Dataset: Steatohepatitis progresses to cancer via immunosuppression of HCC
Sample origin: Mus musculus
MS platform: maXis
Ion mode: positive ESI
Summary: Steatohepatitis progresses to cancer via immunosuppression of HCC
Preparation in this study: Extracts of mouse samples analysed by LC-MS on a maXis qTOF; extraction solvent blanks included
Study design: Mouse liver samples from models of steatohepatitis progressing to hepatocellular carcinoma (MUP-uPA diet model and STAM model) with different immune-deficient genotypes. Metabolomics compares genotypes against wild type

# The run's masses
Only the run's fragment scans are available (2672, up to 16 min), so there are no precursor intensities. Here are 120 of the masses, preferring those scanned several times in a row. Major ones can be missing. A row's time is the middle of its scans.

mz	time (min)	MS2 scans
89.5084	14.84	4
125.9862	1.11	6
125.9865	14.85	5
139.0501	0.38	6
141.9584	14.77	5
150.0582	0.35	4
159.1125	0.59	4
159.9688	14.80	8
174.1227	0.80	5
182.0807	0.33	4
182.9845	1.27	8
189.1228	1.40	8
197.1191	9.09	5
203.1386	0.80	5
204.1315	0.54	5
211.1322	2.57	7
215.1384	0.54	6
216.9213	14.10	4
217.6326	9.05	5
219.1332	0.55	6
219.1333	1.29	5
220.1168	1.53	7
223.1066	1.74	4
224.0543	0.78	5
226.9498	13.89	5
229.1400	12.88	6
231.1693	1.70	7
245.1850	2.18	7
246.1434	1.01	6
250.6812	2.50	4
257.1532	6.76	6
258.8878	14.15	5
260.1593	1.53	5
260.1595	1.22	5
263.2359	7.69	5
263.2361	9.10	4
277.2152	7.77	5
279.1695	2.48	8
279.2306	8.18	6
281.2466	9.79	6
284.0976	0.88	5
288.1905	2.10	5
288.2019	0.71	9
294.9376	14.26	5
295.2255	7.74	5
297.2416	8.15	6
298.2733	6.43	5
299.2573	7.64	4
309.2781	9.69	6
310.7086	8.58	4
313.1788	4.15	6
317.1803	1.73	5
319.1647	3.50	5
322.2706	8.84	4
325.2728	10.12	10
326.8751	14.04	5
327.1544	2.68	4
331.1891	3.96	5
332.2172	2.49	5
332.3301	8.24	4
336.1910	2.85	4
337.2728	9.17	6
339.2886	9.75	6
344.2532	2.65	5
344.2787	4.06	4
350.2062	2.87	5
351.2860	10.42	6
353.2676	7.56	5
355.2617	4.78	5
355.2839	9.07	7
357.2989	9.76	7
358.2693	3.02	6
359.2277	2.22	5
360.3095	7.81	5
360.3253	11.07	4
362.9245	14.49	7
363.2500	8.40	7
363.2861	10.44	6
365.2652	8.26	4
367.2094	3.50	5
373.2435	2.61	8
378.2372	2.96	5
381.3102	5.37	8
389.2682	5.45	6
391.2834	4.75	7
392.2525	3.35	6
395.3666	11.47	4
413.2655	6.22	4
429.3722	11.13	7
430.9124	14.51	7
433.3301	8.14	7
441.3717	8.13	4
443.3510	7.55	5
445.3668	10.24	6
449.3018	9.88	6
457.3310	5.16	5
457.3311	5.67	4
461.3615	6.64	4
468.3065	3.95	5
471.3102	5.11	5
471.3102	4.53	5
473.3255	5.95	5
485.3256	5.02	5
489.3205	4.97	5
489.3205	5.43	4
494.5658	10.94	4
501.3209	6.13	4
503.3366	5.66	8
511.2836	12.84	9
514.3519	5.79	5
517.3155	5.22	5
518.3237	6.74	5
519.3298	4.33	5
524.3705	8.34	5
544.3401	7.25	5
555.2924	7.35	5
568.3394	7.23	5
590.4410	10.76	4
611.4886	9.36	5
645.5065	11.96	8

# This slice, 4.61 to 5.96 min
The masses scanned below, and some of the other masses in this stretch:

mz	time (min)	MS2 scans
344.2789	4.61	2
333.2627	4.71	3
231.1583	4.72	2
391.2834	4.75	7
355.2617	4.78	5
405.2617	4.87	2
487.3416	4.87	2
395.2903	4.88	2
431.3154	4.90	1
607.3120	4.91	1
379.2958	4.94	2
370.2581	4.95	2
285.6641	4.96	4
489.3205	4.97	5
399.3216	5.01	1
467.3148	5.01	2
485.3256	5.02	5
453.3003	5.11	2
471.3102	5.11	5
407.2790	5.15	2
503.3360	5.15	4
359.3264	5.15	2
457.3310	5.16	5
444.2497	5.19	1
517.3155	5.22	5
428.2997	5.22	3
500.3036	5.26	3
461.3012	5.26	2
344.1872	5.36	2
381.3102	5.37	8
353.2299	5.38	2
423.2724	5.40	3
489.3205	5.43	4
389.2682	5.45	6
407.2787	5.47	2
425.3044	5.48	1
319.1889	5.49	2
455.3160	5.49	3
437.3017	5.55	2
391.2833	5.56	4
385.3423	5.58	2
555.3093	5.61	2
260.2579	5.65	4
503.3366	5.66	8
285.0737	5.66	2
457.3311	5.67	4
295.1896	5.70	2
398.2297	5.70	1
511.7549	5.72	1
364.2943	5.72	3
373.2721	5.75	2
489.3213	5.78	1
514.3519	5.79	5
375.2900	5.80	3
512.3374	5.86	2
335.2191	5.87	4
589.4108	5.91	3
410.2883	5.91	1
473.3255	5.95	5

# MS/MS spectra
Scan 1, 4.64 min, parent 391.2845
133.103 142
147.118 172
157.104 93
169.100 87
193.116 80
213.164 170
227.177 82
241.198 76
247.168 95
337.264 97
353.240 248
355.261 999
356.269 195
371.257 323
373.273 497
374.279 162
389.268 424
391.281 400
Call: The ion is C24H39O4+. (p = 1.00).
Peak formulas, by exact mass:
  169.100: C13H13+
  213.164: C16H21+
  247.168: C16H23O2+
  355.261: C24H35O2+
  356.269: C24H36O2+•
  373.273: C24H37O3+
  391.281: C24H39O4+ precursor

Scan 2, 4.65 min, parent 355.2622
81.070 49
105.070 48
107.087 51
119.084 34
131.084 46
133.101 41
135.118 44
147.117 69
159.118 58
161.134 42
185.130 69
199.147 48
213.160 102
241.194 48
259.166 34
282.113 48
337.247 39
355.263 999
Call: The ion is C24H35O2+.

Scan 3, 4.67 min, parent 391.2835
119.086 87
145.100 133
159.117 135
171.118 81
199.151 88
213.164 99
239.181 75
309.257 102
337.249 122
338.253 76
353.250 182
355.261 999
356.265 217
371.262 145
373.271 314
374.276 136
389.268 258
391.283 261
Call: The ion is C24H39O4+. (p = 1.00).
Peak formulas, by exact mass:
  119.086: C9H11+
  145.100: C11H13+
  159.117: C12H15+
  213.164: C16H21+
  309.257: C23H33+
  355.261: C24H35O2+
  373.271: C24H37O3+
  391.283: C24H39O4+ precursor

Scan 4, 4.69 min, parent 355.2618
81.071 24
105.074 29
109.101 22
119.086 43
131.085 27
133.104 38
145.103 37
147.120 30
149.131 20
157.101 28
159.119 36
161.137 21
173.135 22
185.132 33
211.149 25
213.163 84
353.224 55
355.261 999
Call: The ion is C24H35O2+. Possibly formed in the source.

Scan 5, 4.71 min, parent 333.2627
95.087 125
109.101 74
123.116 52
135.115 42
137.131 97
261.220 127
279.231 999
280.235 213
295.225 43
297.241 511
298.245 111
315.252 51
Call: Ion C18H37O5+, likely [M+H]+ of C18H36O5; structure open. (p = 0.98).
Peak formulas, by exact mass:
  109.101: C8H13+
  123.116: C9H15+
  261.220: C18H29O+
  279.231: C18H31O2+
  297.241: C18H33O3+
  315.252: C18H35O4+

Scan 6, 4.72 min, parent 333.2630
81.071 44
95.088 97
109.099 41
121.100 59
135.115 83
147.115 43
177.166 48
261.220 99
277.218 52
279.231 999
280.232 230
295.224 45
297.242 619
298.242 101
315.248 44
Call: Ion C18H37O5+, likely [M+H]+ of C18H36O5; structure open. A better scan would help confirm this. (p = 0.74).
Peak formulas, by exact mass:
  121.100: C9H13+
  261.220: C18H29O+
  279.231: C18H31O2+
  297.242: C18H33O3+
Ranked candidates for C18H36O5 [M+H]+:
  9,10,12-trihydroxyoctadecanoic acid, CCCCCCC(O)CC(O)C(O)CCCCCCCC(=O)O 6%
  Isophloionolic acid, O=C(O)CCCCCCCC(O)C(O)CCCCCCCCO 4%
  9,10,13-trihydroxystearic acid, CCCCCC(O)CCC(O)C(O)CCCCCCCC(=O)O 3%
  something else 87%

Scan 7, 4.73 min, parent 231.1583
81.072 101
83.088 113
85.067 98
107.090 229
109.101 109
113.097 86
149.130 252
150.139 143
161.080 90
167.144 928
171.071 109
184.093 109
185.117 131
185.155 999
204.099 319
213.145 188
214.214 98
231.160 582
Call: Ion C12H23O4+, likely [M+H]+ of C12H22O4; structure open.

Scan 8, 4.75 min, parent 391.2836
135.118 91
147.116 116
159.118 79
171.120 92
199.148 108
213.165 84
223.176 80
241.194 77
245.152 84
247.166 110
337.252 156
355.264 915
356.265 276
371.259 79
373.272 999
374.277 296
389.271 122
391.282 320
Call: The ion is C24H39O4+. (p = 1.00). Likely class: Steroids and steroid derivatives.
Peak formulas, by exact mass:
  147.116: C11H15+
  199.148: C15H19+
  213.165: C16H21+
  241.194: C18H25+
  245.152: C16H21O2+
  337.252: C24H33O+
  355.264: C24H35O2+
  373.272: C24H37O3+
  391.282: C24H39O4+ precursor

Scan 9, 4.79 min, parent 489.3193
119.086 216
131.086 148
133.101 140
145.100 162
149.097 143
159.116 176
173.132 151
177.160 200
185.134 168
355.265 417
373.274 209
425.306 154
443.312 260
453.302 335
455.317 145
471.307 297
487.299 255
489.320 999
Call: The ion is C29H45O6+.

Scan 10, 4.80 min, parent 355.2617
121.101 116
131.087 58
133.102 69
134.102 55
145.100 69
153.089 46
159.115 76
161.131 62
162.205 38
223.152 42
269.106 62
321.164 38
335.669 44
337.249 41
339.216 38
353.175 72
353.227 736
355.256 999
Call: By mass alone: 145.100 C11H13+, 121.101 C9H13+. No formula scored well. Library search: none.

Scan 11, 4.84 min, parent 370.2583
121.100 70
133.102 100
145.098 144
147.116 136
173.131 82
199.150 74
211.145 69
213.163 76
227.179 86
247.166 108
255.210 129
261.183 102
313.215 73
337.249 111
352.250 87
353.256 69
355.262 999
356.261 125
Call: By mass alone: 147.116 C11H15+, 133.102 C10H13+. No formula scored well. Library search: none.

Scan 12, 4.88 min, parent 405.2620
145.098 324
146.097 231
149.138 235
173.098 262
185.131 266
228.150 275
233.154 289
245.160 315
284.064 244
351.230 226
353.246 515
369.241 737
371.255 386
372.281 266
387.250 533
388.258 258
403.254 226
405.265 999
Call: The ion is C24H37O5+.

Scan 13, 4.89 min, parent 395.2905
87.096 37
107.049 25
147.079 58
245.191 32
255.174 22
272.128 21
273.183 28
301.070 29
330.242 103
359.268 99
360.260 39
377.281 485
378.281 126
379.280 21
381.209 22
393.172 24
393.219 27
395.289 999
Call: Ion C22H39N2O4+, likely [M+H]+ of C22H38N2O4; structure open. A better scan would help confirm this. (p = 0.74).
Peak formulas, by exact mass:
  107.049: C7H7O+
  147.079: C10H11O+
  330.242: C21H32NO2+
  359.268: C22H35N2O2+
  377.281: C22H37N2O3+
  395.289: C22H39N2O4+ precursor

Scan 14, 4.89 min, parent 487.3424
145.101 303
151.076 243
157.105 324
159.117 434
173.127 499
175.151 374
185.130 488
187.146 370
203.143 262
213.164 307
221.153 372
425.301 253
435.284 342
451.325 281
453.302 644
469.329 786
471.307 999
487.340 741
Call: Ion formula probably C30H47O5+.

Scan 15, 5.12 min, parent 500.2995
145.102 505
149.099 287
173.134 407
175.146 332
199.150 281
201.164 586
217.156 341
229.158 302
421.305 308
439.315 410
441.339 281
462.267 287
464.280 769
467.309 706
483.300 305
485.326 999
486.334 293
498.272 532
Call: Ion formula probably C29H42NO6+. Much of the strong signal is not assigned to this ion.

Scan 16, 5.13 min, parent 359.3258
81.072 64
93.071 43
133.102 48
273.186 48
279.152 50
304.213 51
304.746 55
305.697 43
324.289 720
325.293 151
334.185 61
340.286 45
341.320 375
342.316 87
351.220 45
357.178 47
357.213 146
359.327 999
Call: Ion formula probably C20H43N2O3+.

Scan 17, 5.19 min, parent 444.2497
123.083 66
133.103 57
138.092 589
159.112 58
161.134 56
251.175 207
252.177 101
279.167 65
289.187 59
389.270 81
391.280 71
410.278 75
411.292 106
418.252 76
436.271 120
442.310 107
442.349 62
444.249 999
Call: By mass alone: 138.092 C8H12NO+. No formula scored well. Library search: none.

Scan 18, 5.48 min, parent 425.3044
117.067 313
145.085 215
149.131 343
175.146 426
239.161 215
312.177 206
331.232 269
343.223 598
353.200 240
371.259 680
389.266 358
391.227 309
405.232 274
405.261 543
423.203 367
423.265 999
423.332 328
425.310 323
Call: By mass alone: 149.131 C11H17+. No formula scored well. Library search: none.

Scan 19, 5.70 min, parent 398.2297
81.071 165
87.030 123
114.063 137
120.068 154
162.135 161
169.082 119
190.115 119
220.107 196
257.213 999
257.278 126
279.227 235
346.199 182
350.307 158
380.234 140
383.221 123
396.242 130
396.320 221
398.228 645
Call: The ion is C17H37NO7P+. A better scan would help confirm this.

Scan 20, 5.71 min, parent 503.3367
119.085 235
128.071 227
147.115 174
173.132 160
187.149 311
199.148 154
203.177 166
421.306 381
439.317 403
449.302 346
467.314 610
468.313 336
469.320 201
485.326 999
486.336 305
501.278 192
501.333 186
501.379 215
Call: Ion C30H47O6+, likely [M+H]+ of C30H46O6; structure open.

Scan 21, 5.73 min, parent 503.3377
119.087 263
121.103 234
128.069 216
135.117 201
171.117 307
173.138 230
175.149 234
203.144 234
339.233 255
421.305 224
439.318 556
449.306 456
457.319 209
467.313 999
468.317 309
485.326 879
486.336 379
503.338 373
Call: Ion C30H47O6+, likely [M+H]+ of C30H46O6; structure open. A better scan would help confirm this. (p = 0.83).
Peak formulas, by exact mass:
  135.117: C10H15+
  171.117: C13H15+
  175.149: C13H19+
  203.144: C14H19O+
  439.318: C29H43O3+
  449.306: C30H41O3+
  467.313: C30H43O4+
  485.326: C30H45O5+
  486.336: C30H46O5+•
  503.338: C30H47O6+ precursor

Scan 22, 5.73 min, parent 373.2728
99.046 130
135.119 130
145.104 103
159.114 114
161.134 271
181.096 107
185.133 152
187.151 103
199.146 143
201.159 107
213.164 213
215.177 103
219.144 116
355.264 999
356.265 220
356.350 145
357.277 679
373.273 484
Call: The ion is C24H37O3+.

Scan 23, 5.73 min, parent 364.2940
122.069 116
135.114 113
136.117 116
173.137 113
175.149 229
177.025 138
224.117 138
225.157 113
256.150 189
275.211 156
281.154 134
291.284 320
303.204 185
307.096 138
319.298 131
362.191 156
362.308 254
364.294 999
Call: The ion is C21H38N3O2+. A better scan would help confirm this. Much of the strong signal is not assigned to this ion.

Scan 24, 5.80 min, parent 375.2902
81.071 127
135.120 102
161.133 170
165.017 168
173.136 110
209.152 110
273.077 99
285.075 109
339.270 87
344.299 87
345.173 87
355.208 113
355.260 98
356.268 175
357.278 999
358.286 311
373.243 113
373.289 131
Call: Ion formula probably C24H39O3+. (p = 0.86).
Peak formulas, by exact mass:
  161.133: C12H17+
  209.152: C13H21O2+
  356.268: C24H36O2+•
  357.278: C24H37O2+
  358.286: C24H38O2+•

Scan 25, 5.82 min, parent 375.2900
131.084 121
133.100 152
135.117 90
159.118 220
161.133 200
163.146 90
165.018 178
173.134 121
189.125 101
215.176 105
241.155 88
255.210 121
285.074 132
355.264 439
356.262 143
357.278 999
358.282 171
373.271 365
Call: The ion is C24H39O3+. A better scan would help confirm this.

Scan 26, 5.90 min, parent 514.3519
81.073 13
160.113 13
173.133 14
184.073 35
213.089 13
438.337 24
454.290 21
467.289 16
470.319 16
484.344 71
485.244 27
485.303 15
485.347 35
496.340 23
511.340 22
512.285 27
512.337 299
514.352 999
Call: The ion is C31H48NO5+. Another ion of the same compound would help confirm this.

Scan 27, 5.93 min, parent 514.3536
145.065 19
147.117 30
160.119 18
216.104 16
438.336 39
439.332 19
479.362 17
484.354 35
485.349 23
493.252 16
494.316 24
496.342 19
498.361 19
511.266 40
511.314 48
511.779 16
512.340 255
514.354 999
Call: Ion formula probably C31H48NO5+. Another ion of the same compound would help confirm this.

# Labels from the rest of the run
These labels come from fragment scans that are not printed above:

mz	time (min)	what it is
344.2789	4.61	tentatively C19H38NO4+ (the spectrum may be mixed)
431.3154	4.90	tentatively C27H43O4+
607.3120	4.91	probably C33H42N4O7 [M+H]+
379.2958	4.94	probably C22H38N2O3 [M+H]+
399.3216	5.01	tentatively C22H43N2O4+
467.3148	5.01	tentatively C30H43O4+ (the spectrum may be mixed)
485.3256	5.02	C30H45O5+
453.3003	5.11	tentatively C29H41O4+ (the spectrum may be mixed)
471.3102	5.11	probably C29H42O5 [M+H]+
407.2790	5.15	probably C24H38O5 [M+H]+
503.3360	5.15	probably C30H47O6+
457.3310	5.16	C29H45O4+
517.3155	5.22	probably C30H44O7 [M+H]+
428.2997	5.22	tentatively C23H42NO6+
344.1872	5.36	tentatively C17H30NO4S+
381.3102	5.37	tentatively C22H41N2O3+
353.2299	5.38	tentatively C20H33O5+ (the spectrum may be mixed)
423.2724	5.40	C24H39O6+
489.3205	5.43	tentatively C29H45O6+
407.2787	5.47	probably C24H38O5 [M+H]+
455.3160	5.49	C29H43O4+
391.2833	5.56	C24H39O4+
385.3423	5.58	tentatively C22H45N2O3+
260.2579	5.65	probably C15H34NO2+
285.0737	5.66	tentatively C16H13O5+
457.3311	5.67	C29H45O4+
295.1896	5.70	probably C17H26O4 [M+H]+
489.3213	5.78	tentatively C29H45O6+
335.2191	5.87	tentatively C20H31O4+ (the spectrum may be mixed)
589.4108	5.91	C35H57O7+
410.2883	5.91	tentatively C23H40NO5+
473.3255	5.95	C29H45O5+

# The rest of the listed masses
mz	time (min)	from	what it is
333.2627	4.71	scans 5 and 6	probably C18H36O5 [M+H]+
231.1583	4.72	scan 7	probably C12H22O4 [M+H]+
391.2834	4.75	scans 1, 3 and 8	C24H39O4+
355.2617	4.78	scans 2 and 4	probably C24H35O2+
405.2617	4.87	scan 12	probably C24H37O5+
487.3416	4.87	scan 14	tentatively C30H47O5+
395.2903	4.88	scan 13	probably C22H38N2O4 [M+H]+
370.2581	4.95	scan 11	unknown
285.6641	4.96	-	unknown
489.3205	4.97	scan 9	probably C29H45O6+
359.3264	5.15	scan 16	tentatively C20H43N2O3+
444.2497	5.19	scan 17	unknown
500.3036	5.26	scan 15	tentatively C29H42NO6+ (the spectrum may be mixed)
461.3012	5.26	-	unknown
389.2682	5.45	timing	probably [M+H-H2O]+ of the molecule that gives 407.2787 (C24H38O5)
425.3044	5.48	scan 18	unknown
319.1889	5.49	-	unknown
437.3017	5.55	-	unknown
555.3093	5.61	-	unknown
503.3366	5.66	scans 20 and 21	probably C30H46O6 [M+H]+
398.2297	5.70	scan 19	probably C17H37NO7P+
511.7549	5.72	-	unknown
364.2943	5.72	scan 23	probably C21H38N3O2+ (the spectrum may be mixed)
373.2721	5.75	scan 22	probably C24H37O3+
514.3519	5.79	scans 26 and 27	probably C31H48NO5+
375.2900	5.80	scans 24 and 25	tentatively C24H39O3+
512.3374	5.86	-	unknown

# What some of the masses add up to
- At 5.47 min, 2 masses probably come from one molecule, C24H38O5: 407.2787 [M+H]+ and 389.2682 [M+H-H2O]+.